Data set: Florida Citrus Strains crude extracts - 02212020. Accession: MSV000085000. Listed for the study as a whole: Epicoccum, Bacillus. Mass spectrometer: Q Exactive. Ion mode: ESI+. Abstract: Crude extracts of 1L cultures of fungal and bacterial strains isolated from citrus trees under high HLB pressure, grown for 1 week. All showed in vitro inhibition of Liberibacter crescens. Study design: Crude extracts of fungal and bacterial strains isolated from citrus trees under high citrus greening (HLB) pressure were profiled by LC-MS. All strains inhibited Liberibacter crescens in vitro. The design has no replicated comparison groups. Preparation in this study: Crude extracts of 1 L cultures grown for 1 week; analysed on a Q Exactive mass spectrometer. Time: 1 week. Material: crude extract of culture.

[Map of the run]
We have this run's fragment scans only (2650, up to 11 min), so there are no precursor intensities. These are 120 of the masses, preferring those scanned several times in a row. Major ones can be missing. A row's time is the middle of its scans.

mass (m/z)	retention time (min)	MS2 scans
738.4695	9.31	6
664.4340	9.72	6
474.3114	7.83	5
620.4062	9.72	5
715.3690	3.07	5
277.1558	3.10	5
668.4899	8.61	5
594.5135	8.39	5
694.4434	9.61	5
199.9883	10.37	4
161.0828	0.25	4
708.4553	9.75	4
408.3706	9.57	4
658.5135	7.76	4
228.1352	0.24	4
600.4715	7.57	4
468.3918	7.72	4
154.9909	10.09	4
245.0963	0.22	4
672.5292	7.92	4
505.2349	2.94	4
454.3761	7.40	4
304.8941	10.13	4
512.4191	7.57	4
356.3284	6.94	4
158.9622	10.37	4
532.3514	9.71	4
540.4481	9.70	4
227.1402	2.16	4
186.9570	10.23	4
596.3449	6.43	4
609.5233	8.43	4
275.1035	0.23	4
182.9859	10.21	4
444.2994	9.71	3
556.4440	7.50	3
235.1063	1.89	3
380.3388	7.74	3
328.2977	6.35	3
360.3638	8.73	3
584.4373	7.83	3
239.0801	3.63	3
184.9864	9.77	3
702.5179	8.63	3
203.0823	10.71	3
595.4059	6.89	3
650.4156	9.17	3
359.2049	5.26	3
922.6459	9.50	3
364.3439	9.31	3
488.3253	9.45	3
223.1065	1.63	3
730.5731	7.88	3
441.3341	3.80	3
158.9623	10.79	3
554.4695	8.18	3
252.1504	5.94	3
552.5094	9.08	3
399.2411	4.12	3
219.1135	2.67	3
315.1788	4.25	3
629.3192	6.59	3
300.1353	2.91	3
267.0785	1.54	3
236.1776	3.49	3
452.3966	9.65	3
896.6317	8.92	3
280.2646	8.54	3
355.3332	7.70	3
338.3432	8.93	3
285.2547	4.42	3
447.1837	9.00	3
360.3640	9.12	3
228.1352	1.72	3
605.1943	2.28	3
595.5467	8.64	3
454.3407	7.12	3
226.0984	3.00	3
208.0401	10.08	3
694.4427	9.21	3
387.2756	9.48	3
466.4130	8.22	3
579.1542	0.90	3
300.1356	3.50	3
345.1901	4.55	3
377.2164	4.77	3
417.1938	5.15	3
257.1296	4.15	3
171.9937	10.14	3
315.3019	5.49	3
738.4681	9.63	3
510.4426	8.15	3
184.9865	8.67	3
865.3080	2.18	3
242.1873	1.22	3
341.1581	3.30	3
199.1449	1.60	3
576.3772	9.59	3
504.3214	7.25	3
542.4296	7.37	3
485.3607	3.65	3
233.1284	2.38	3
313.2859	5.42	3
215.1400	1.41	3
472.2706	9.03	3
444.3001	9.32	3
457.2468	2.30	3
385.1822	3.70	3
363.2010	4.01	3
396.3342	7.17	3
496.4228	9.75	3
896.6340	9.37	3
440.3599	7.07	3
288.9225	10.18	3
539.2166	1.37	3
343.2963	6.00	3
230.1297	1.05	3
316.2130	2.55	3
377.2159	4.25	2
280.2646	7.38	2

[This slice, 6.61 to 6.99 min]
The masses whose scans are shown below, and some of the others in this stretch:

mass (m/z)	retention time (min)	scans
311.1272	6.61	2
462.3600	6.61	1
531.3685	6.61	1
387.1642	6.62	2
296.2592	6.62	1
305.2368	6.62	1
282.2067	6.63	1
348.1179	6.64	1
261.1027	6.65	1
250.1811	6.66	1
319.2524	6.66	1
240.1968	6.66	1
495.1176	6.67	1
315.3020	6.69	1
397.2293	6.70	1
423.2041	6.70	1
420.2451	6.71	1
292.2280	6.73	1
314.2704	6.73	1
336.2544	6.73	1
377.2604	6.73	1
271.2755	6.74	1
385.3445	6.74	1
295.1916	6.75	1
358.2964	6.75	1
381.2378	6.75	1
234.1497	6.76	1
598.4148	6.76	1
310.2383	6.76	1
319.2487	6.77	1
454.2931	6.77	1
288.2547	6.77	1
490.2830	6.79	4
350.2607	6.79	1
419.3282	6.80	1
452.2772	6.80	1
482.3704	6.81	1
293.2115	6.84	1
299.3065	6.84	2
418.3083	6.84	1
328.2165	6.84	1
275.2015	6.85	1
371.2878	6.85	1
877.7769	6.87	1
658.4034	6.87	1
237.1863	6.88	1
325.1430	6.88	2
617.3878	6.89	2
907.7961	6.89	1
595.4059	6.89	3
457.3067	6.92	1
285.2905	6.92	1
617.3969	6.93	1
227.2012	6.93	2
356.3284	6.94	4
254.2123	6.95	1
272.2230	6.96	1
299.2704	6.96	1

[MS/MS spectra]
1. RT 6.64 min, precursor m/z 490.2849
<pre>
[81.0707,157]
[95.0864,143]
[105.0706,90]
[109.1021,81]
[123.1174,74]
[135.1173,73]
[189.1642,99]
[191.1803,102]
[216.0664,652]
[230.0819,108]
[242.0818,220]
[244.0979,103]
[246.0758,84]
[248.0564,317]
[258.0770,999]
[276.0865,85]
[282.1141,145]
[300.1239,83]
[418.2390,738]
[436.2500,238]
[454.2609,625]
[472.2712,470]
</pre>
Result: Small ions: 123.1174 C9H15+, 109.1021 C8H13+, 105.0706 C8H9+, 95.0864 C7H11+, 81.0707 C6H9+. Formula: undetermined. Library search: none.

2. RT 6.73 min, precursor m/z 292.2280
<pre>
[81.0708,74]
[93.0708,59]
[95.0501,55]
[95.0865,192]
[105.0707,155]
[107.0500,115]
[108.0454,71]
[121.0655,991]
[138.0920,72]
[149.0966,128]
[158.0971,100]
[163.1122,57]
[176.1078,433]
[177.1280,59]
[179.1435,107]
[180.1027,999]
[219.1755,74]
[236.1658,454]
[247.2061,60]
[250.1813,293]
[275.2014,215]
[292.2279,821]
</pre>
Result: The ion is C18H30NO2+. Confidence 0.99.

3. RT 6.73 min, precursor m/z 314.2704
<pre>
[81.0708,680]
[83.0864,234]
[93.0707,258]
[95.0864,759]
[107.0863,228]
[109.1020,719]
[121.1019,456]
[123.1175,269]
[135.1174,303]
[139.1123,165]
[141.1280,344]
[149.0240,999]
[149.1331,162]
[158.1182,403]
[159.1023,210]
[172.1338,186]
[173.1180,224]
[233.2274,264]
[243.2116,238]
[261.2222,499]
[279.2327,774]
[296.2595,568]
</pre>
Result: Neutral losses: H2O to 296.2595, H2O + NH3 to 279.2327. The ion is C18H36NO3+. Confidence 1.00.

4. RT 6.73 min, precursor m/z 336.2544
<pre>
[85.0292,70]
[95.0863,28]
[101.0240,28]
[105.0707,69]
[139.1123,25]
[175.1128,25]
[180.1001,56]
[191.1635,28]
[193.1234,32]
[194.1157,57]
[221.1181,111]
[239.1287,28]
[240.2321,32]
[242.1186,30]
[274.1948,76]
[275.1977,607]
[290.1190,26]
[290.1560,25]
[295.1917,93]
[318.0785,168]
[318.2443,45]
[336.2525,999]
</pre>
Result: Small ions: 105.0707 C8H9+, 85.0292 C4H5O2+. Formula: undetermined. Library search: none.

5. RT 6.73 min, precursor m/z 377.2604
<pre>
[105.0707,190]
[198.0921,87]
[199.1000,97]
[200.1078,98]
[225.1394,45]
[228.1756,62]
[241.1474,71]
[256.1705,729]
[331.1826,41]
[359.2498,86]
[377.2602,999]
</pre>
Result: C25H33N2O+; most likely C25H32N2O as [M+H]+. No structure assigned. Confidence 0.91.

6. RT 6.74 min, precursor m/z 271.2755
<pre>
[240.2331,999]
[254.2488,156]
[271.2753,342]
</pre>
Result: C16H35N2O+; most likely C16H34N2O as [M+H]+. No structure assigned. Confidence 1.00.
Chance of each structure for C16H34N2O [M+H]+:
- N-[3-(methylamino)propyl]dodecanamide, CCCCCCCCCCCC(=O)NCCCNC (50%)
- not listed (50%)

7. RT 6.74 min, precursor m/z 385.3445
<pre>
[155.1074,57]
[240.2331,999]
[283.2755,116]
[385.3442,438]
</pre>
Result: Best ion formula, uncertain: C22H45N2O3+. Confidence 0.86.

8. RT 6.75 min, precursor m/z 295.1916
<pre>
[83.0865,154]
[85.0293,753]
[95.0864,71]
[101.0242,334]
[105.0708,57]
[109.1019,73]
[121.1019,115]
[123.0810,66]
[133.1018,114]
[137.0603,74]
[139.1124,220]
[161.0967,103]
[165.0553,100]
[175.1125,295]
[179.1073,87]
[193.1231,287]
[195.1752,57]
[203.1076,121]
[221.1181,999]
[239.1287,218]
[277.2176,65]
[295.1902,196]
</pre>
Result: The ion is C17H27O4+. Confidence 1.00.

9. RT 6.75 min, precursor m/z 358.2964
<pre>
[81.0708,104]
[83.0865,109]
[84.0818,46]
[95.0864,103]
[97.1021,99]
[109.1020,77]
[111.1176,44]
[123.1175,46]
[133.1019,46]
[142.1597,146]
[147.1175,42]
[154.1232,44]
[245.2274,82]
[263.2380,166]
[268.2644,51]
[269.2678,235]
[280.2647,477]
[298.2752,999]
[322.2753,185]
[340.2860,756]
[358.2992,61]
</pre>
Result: The ion is best explained as C20H40NO4+.

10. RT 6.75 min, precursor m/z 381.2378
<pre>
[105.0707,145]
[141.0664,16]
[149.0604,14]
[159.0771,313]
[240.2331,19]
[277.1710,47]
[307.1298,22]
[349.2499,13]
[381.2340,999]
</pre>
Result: Small ions: 159.0771 C6H11N2O3+, 141.0664 C6H9N2O2+, 105.0707 C8H9+. Candidate ion formulas, none certain: C19H30N6NaO+ 0.35. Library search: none.

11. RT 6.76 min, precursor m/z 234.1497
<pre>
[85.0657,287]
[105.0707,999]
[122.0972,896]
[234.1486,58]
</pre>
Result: The ion is C14H20NO2+. Confidence 1.00.

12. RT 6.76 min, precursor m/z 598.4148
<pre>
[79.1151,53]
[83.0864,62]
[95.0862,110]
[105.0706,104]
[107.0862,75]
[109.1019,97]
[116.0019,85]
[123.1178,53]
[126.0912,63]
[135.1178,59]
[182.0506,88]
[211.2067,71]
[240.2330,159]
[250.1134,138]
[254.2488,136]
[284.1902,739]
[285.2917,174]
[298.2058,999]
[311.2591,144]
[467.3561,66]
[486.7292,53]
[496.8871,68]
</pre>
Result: Small ions: 109.1019 C8H13+, 107.0862 C8H11+, 105.0706 C8H9+, 95.0862 C7H11+, 83.0864 C6H11+. Formula: undetermined. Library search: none.

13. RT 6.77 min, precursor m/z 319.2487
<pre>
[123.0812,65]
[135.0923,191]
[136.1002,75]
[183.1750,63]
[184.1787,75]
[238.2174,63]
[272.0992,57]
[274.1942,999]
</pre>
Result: Small ions: 135.0923 C8H11N2+. Formula: undetermined. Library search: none.

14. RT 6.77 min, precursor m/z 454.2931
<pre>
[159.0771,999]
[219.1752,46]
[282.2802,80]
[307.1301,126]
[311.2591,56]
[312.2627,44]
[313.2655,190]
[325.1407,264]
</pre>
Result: C23H40N3O6+; most likely C23H36N2O6 as [M+NH4]+. No structure assigned. Confidence 0.93. Class: Carboxylic acids and derivatives.
Chance of each structure for C23H36N2O6 [M+NH4]+:
- CC(C)(C)c1cc(CCC(=O)OCCNC(=O)C(=O)NCCO)cc(C(C)(C)C)c1O (in silico) (23%)
- not listed (77%)

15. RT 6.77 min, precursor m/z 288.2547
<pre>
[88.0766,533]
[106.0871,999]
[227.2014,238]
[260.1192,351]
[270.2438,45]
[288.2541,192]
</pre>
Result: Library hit: Lauryl diethanolamide; C16H33NO3; [M+H]+; CCCCCCCCCCCC(=O)N(CCO)CCO. The spectrum does not place double bonds or branches. Belongs to Lipids and lipid-like molecules / Fatty Acyls.

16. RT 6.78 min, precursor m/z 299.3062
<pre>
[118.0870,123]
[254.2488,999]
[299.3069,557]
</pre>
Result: Neutral losses: C2H7N to 254.2488. Best ion formula, uncertain: C18H39N2O+. Confidence 0.78.

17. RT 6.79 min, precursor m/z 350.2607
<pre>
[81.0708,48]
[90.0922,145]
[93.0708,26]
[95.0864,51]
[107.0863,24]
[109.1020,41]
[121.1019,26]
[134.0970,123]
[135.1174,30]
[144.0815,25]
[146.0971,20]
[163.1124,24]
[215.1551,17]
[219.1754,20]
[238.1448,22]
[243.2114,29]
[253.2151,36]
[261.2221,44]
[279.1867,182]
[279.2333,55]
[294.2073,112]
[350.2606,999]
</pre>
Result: Small ions: 134.0970 C9H12N+, 109.1020 C8H13+, 95.0864 C7H11+, 90.0922 C4H12NO+, 81.0708 C6H9+. Formula: undetermined. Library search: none.

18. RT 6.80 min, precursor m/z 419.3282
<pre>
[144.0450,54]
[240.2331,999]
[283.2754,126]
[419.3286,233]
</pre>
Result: Best ion formula, uncertain: C25H43N2O3+. Confidence 0.89.

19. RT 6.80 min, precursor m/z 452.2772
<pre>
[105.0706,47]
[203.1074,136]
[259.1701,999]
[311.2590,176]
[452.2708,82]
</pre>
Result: Neutral losses: C2H8NO4P to 311.2590. Candidate ion formulas, none certain: C21H43NO7P+ 0.10. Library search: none.

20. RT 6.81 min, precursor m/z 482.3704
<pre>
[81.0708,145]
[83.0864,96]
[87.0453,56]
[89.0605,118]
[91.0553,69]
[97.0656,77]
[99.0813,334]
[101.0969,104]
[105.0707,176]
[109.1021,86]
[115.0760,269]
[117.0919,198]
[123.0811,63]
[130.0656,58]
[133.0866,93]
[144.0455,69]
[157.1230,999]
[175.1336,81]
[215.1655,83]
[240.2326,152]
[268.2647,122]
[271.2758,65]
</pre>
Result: C24H52NO8+; most likely C24H48O8 as [M+NH4]+. No structure assigned. Confidence 0.90.

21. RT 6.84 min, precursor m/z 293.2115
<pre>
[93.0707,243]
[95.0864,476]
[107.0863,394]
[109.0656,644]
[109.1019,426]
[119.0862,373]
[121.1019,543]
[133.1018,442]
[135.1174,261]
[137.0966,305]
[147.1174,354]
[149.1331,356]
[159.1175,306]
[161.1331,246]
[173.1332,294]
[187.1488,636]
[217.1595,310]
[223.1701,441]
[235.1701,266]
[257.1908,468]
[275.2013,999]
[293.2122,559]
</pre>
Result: Precursor ion composition C18H29O3+; no structure assigned.

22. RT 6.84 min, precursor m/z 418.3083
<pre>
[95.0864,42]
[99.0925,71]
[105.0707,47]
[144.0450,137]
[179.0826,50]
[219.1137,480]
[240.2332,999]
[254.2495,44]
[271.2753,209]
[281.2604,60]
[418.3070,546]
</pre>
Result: Best ion formula, uncertain: C24H40N3O3+. Confidence 0.63.

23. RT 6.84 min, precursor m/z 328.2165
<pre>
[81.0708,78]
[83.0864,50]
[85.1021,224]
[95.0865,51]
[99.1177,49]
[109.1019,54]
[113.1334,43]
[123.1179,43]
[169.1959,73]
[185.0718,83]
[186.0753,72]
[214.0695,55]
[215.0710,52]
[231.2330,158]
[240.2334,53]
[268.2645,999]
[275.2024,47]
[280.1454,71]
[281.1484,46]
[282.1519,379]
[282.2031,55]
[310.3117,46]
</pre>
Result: Small ions: 169.1959 C12H25+, 109.1019 C8H13+, 95.0865 C7H11+, 85.1021 C6H13+, 81.0708 C6H9+. Formula: undetermined. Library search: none.

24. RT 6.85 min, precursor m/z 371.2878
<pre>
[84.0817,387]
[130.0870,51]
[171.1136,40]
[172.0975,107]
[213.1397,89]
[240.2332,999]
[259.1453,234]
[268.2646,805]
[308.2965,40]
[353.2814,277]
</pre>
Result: Small ions: 130.0870 C6H12NO2+, 84.0817 C5H10N+. Formula: undetermined. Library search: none.

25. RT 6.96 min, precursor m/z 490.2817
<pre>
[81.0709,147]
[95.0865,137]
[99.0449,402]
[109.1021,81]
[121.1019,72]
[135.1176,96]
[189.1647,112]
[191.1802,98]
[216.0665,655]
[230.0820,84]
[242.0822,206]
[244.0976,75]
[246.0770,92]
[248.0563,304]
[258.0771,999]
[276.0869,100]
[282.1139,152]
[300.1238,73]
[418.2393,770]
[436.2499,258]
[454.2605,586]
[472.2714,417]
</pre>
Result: The ion is C27H40NO7+. Confidence 0.99.

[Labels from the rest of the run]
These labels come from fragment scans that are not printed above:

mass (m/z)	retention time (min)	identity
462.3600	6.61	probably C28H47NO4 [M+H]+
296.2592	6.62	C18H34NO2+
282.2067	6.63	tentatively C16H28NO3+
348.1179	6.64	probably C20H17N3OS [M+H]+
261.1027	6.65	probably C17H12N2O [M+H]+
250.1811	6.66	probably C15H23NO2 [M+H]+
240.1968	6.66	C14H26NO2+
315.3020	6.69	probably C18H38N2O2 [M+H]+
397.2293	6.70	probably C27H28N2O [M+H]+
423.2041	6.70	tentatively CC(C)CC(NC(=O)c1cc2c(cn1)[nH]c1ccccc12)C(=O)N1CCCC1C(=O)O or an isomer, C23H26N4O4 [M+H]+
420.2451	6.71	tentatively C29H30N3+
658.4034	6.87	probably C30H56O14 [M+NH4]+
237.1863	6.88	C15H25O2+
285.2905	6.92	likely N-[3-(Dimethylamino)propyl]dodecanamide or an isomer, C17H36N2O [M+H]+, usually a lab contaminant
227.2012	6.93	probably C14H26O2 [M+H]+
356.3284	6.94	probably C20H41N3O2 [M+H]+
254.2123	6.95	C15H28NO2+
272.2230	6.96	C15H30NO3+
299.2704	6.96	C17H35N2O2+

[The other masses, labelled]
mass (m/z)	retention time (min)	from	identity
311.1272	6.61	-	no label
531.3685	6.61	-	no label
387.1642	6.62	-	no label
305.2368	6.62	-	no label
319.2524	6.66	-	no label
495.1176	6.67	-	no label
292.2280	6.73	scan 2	C18H30NO2+
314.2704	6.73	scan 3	C18H36NO3+
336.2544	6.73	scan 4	no label
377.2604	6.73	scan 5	probably C25H32N2O [M+H]+
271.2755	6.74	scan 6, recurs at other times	probably C16H34N2O [M+H]+ (perhaps background, or a peak's tail)
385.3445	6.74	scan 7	tentatively C22H45N2O3+
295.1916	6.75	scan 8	C17H27O4+
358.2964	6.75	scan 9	C20H40NO4+
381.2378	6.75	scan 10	no label
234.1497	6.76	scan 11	C14H20NO2+
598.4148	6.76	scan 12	no label
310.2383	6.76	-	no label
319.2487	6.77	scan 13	no label
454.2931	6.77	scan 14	probably C23H36N2O6 [M+NH4]+
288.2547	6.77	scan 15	putatively Lauryl diethanolamide or an isomer, C16H33NO3 [M+H]+, usually a lab contaminant
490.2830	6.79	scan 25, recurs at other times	C27H40NO7+ (perhaps background, or a peak's tail)
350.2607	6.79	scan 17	no label
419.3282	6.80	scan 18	tentatively C25H43N2O3+
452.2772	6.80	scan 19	no label
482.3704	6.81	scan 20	probably C24H48O8 [M+NH4]+
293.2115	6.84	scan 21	C18H29O3+
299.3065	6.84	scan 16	tentatively C18H39N2O+
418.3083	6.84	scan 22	tentatively C24H40N3O3+
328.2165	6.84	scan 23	no label
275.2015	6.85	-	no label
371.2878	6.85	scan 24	no label
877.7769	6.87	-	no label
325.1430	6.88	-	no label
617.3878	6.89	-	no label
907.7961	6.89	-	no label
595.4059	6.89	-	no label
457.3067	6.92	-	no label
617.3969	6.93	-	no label